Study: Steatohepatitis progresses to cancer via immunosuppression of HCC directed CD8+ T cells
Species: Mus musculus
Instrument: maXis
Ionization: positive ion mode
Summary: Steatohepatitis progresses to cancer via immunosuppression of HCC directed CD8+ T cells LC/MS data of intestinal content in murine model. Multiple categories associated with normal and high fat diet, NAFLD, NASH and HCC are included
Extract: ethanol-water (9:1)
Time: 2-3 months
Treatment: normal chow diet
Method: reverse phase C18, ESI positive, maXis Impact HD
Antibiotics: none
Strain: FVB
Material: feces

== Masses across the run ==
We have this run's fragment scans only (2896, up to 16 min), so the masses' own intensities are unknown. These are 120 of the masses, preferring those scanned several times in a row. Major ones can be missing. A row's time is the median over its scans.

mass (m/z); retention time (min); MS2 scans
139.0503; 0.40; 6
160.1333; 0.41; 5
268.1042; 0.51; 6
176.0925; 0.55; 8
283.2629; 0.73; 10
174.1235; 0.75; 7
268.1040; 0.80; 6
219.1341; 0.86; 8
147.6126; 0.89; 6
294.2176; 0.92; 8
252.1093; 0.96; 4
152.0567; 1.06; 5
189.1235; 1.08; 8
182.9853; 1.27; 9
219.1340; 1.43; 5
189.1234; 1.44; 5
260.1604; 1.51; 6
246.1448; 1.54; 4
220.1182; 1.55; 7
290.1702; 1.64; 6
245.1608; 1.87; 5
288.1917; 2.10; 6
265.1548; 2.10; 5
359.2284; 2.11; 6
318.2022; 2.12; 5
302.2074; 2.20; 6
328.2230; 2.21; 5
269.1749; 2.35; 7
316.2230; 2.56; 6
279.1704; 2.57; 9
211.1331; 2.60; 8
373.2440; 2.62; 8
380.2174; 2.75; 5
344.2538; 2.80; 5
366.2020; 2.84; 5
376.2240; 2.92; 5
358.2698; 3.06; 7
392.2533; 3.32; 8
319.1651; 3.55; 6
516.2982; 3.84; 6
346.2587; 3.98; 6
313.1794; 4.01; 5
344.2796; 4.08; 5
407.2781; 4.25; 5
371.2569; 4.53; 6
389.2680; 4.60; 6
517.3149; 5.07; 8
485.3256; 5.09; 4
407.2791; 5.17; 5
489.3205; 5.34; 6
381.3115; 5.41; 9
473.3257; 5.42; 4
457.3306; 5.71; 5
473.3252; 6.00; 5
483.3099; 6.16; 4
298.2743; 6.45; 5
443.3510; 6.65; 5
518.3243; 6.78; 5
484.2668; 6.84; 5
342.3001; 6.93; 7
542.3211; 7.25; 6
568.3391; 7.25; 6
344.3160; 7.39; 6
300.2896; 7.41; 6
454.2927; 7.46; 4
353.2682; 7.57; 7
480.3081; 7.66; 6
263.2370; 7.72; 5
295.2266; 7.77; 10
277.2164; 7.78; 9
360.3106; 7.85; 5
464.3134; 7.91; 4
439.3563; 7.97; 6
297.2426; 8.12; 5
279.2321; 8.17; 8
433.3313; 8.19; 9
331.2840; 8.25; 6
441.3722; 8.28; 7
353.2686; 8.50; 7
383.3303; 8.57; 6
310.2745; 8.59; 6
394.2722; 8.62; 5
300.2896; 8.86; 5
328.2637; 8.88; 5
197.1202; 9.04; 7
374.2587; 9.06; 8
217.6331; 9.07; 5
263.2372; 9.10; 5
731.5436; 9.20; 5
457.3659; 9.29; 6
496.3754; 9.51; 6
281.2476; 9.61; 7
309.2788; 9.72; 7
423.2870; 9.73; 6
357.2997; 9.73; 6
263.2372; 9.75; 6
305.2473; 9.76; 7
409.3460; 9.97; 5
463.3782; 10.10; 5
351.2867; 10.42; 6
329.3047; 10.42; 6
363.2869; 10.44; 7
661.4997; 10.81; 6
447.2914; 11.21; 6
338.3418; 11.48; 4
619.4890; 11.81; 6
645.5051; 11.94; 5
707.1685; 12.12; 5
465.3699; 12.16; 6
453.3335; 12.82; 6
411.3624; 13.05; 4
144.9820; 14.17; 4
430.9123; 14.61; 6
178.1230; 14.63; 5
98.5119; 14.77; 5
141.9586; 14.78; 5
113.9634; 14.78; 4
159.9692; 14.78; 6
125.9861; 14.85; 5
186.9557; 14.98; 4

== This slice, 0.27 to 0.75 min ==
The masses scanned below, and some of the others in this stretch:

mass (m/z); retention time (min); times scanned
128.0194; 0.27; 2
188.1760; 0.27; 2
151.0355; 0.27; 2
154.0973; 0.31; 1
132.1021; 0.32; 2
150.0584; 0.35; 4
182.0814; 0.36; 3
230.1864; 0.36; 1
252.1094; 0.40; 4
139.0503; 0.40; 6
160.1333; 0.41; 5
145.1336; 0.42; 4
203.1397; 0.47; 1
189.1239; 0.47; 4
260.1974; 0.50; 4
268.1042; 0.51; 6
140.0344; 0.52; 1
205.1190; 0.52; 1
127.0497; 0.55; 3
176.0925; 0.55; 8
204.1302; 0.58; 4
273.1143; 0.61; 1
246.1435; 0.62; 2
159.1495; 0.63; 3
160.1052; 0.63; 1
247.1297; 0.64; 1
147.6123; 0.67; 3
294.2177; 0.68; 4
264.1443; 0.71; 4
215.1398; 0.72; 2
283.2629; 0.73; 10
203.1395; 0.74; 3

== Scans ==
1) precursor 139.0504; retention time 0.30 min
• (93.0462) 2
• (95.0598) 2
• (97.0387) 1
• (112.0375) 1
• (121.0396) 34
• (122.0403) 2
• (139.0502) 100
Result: Level 2: Urocanic acid | C6H6N2O2 | [M+H]+ | O=C(O)C=Cc1c[nH]cn1.
Peak assignments: 139.0502 C6H7N2O2+ (precursor); 121.0396 C6H5N2O+ loss of H2O; 97.0387 C4H5N2O+ loss of C2H2O; 95.0598 C5H7N2+ loss of CO2

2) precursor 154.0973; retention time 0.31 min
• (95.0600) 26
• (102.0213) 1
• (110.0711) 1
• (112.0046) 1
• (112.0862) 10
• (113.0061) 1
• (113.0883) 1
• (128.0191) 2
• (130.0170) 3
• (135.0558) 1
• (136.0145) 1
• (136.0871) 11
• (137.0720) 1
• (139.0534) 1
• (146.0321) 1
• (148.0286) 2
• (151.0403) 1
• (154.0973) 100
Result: Ion C7H12N3O+, likely [M+H]+ of C7H11N3O; structure open. A better scan would help confirm this. (p = 0.92).
Peak assignments: 154.0973 C7H12N3O+ (precursor); 136.0871 C7H10N3+ loss of H2O; 112.0862 C5H10N3+ loss of C2H2O; 110.0711 C5H8N3+ loss of C2H4O; 95.0600 C5H7N2+ loss of C2H5NO
Chance of each structure for C7H11N3O [M+H]+: N-Acetylhistamine, CC(=O)NCCc1c[nH]cn1, p=33%; other, p=67%

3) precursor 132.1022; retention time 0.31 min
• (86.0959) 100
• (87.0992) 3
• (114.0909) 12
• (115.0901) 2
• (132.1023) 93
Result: Ion C6H14NO2+, likely [M+H]+ of C6H13NO2; structure open. (p = 0.94).
Peak assignments: 132.1023 C6H14NO2+ (precursor); 114.0909 C6H12NO+ loss of H2O; 86.0959 C5H12N+ loss of CH2O2
Chance of each structure for C6H13NO2 [M+H]+: Isoleucine, CCC(C)C(N)C(=O)O, p=30%; other, p=70%

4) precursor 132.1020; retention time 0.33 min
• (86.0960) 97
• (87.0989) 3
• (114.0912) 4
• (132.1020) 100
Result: Ion C6H14NO2+, likely [M+H]+ of C6H13NO2; structure open. (p = 0.92). Likely class: Carboxylic acids and derivatives.
Peak assignments: 132.1020 C6H14NO2+ (precursor); 86.0960 C5H12N+ loss of CH2O2
Chance of each structure for C6H13NO2 [M+H]+: Leucine, CC(C)CC(N)C(=O)O, p=30%; Isoleucine, CCC(C)C(N)C(=O)O, p=5%; other, p=65%

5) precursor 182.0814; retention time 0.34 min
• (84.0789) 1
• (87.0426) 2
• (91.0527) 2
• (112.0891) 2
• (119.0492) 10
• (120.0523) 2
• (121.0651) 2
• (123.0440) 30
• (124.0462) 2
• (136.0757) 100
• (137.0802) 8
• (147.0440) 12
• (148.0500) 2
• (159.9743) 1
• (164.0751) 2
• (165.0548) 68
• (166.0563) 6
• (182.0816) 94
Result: Putatively Tyrosine (C9H11NO3, [M+H]+): c1cc(O)ccc1CC(N)C(=O)O.
Peak assignments: 182.0816 C9H12NO3+ (precursor); 165.0548 C9H9O3+ loss of NH3; 147.0440 C9H7O2+ loss of H2O + NH3; 136.0757 C8H10NO+ loss of CH2O2; 123.0440 C7H7O2+ loss of C2H5NO; 121.0651 C8H9O+ loss of CH3NO2; 119.0492 C8H7O+ loss of CH5NO2

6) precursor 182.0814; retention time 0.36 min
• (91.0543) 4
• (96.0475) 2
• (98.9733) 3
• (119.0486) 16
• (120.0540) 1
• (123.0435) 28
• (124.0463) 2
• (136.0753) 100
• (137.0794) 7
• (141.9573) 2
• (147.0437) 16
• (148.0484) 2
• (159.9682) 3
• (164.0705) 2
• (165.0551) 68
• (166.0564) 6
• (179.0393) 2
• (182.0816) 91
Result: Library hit: Tyrosine; C9H11NO3; [M+H]+; NC(Cc1ccc(O)cc1)C(=O)O.
Peak assignments: 182.0816 C9H12NO3+ (precursor); 165.0551 C9H9O3+ loss of NH3; 147.0437 C9H7O2+ loss of H2O + NH3; 136.0753 C8H10NO+ loss of CH2O2; 123.0435 C7H7O2+ loss of C2H5NO; 119.0486 C8H7O+ loss of CH5NO2; 91.0543 C7H7+ loss of C2H5NO3

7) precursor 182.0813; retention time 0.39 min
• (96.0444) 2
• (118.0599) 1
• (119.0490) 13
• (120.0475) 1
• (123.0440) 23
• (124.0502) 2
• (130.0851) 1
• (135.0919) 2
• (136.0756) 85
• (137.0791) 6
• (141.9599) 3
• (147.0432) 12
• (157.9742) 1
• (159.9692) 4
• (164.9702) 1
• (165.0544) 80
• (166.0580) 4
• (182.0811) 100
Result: Neutral formula C9H11NO3 ([M+H]+); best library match Tyrosine, SMILES NC(Cc1ccc(O)cc1)C(=O)O.
Peak assignments: 182.0811 C9H12NO3+ (precursor); 165.0544 C9H9O3+ loss of NH3; 147.0432 C9H7O2+ loss of H2O + NH3; 136.0756 C8H10NO+ loss of CH2O2; 123.0440 C7H7O2+ loss of C2H5NO; 119.0490 C8H7O+ loss of CH5NO2

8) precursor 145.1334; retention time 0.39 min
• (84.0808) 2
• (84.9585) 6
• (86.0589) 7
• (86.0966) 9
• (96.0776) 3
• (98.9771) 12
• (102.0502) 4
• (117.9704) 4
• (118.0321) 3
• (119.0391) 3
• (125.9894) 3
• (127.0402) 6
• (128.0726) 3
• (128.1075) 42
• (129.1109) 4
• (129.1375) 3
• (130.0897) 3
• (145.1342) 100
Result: Ion C7H17N2O+, likely [M+H]+ of C7H16N2O; structure open. (p = 0.98).
Peak assignments: 145.1342 C7H17N2O+ (precursor); 128.1075 C7H14NO+ loss of NH3; 86.0966 C5H12N+ loss of C2H5NO; 84.0808 C5H10N+ loss of C2H7NO

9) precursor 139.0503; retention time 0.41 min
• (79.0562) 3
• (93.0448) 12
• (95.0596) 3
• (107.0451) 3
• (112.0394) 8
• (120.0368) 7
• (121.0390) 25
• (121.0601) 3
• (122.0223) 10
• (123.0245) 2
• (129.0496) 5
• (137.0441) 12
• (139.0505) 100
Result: Ion C6H7N2O2+, likely [M+H]+ of C6H6N2O2; structure open. (p = 0.97).
Peak assignments: 139.0505 C6H7N2O2+ (precursor); 121.0390 C6H5N2O+ loss of H2O; 112.0394 C5H6NO2+ loss of HCN; 95.0596 C5H7N2+ loss of CO2; 93.0448 C5H5N2+ loss of CH2O2
Chance of each structure for C6H6N2O2 [M+H]+: 2-aminonicotinic acid, Nc1ncccc1C(=O)O, p=19%; 6-aminonicotinic acid, Nc1ccc(C(=O)O)cn1, p=7%; Urocanic acid, O=C(O)C=Cc1cnc[nH]1, p=7%; other, p=67%

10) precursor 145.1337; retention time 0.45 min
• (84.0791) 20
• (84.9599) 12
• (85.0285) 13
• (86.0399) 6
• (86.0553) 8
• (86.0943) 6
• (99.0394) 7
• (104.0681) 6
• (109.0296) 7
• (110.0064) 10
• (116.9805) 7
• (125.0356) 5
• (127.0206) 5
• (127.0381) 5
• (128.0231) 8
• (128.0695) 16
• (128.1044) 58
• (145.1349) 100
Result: Ion C7H17N2O+, likely [M+H]+ of C7H16N2O; structure open.

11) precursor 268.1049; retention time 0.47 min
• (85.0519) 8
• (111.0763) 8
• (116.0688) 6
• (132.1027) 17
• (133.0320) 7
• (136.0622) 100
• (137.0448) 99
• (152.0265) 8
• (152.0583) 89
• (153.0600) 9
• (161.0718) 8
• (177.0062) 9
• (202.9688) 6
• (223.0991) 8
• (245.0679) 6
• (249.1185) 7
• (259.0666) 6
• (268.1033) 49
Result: The ion is C10H14N5O4+. (p = 0.92).
Peak assignments: 268.1033 C10H14N5O4+ (precursor); 161.0718 C9H9N2O+; 152.0583 C7H8N2O2+•; 137.0448 C5H5N4O+; 136.0622 C5H6N5+
Chance of each structure for C10H13N5O4 [M+H]+: 2'-Deoxyguanosine, N=c1nc(O)c2ncn(C3CC(O)C(CO)O3)c2[nH]1, p=6%; Adenosine, Nc1ncnc2c1ncn2C1OC(CO)C(O)C1O, p=6%; Nc1nc(=O)c2ncn(C3OC(CO)CC3O)c2[nH]1, p=5%; Oxetanocin G, N=c1nc(O)c2ncn(C3OC(CO)C3CO)c2[nH]1, p=3%; other, p=80%

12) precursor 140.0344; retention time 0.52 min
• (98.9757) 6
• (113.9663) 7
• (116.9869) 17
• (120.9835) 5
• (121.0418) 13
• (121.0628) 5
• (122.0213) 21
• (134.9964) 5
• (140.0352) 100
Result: Tentative composition C6H6NO3+.

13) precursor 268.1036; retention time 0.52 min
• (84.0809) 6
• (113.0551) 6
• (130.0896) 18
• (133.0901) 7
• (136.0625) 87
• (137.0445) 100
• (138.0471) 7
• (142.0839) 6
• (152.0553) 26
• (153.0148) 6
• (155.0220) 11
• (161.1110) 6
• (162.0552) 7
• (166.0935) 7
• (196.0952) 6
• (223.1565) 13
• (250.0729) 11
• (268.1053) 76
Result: Tentative composition C10H14N5O4+.

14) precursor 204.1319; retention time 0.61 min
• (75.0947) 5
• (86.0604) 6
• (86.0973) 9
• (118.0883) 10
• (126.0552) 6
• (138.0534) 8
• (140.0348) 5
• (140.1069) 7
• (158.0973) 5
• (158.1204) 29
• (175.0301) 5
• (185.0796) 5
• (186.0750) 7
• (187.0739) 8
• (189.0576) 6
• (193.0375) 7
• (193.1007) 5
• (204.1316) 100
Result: Unknown.

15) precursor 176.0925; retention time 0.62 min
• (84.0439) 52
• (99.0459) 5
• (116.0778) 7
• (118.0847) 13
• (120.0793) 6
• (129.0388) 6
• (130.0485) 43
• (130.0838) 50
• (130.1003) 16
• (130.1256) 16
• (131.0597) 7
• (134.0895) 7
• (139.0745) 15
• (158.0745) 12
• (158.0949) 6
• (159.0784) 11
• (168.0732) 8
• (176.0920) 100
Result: Ion C7H14NO4+, likely [M+H]+ of C7H13NO4; structure open.

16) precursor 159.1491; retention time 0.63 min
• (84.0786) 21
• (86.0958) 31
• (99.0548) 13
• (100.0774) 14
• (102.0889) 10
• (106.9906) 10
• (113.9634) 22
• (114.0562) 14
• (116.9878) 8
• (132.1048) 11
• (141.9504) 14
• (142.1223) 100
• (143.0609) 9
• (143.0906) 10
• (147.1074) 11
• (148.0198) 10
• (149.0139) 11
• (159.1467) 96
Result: Precursor loses NH3 to 142.1223. Formula candidates: C8H19N2O+ 0.60. The first would be C8H18N2O as [M+H]+. If C8H19N2O+: assigned product ions: 142.1223 C8H16NO+, 86.0958 C5H12N+. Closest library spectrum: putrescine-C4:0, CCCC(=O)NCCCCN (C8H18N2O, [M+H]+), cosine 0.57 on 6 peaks; too weak to name it.

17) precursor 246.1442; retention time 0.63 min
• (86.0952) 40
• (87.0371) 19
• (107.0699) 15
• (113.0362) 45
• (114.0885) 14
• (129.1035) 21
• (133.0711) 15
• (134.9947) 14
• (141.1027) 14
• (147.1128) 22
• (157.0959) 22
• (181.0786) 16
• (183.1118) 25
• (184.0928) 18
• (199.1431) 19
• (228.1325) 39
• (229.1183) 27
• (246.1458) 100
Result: Tentative composition C10H20N3O4+. A better scan would help confirm this.

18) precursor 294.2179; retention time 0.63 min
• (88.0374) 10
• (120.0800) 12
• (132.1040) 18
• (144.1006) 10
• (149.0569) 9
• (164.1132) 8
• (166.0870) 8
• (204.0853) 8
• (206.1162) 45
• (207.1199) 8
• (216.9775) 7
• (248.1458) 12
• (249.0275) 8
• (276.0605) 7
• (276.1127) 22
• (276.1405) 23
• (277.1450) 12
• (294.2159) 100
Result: Fragments with one fitting formula: 166.0870 C9H12NO2+, 120.0800 C8H10N+. Commonly read as 120.0800 (phenylalanine immonium), though other structures fit.

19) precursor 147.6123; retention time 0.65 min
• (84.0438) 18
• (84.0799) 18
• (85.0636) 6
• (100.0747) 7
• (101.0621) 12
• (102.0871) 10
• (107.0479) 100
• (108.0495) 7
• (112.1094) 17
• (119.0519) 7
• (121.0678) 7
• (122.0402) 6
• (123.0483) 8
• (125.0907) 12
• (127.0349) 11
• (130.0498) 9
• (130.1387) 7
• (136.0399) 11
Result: Not annotated.

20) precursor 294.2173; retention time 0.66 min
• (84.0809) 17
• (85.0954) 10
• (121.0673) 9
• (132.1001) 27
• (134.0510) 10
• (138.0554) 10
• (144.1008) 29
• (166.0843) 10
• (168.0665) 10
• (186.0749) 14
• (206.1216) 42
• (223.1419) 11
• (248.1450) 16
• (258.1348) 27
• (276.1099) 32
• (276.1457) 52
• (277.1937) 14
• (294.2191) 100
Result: Tentative composition C16H28N3O2+. A better scan would help confirm this.

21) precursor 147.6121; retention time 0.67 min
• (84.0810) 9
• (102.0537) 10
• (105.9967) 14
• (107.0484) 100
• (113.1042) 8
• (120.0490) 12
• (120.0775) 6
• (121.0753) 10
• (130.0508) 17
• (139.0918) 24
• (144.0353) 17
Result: No confident match or formula.

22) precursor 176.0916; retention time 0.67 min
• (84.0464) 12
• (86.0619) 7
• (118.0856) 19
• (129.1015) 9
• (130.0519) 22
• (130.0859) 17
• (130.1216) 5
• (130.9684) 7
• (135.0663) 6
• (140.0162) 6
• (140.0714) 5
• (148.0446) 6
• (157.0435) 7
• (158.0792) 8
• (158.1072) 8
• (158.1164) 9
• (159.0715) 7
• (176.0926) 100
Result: Ion C7H14NO4+, likely [M+H]+ of C7H13NO4; structure open.

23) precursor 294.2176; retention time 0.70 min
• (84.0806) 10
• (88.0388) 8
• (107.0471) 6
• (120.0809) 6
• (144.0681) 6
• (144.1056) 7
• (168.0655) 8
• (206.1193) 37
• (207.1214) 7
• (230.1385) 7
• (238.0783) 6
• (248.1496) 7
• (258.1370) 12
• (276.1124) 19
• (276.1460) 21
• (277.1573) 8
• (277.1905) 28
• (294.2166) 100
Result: Tentative composition C16H28N3O2+. A better scan would help confirm this.

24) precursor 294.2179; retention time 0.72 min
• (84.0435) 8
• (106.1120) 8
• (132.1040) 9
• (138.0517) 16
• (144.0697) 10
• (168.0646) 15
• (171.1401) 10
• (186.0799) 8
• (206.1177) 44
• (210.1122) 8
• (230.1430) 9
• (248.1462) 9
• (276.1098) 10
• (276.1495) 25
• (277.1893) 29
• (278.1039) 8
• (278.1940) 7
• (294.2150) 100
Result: Fragments with one fitting formula: 84.0435 C4H6NO+. Commonly read as 84.0435 (glutamate or glutamine fragment), though other structures fit.

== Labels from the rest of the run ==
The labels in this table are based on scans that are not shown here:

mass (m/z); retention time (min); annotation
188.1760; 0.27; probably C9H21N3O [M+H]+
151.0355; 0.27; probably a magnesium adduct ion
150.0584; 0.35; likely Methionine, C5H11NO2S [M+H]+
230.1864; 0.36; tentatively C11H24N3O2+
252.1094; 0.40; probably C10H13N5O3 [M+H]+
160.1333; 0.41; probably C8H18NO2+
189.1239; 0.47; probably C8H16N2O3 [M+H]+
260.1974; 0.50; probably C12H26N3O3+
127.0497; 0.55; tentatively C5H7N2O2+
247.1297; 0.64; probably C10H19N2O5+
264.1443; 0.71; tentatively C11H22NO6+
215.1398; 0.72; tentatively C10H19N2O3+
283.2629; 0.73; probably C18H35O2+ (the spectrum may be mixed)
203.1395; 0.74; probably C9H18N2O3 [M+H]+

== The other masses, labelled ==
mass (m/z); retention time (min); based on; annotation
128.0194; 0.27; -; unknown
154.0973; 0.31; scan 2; probably C7H11N3O [M+H]+
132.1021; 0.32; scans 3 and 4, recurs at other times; probably C6H13NO2 [M+H]+ (perhaps background, or a peak's tail)
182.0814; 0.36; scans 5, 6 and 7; putatively Tyrosine, C9H11NO3 [M+H]+
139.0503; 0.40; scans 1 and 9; putatively Urocanic acid, C6H6N2O2 [M+H]+
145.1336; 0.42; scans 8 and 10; probably C7H16N2O [M+H]+
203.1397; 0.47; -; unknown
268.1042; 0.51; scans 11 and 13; C10H14N5O4+
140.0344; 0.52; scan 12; tentatively C6H6NO3+
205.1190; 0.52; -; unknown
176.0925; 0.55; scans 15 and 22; probably C7H13NO4 [M+H]+
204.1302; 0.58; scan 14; unknown
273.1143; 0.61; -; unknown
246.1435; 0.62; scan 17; tentatively C10H20N3O4+
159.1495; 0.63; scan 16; unknown
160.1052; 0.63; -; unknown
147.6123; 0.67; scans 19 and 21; unknown
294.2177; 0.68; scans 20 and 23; tentatively C16H28N3O2+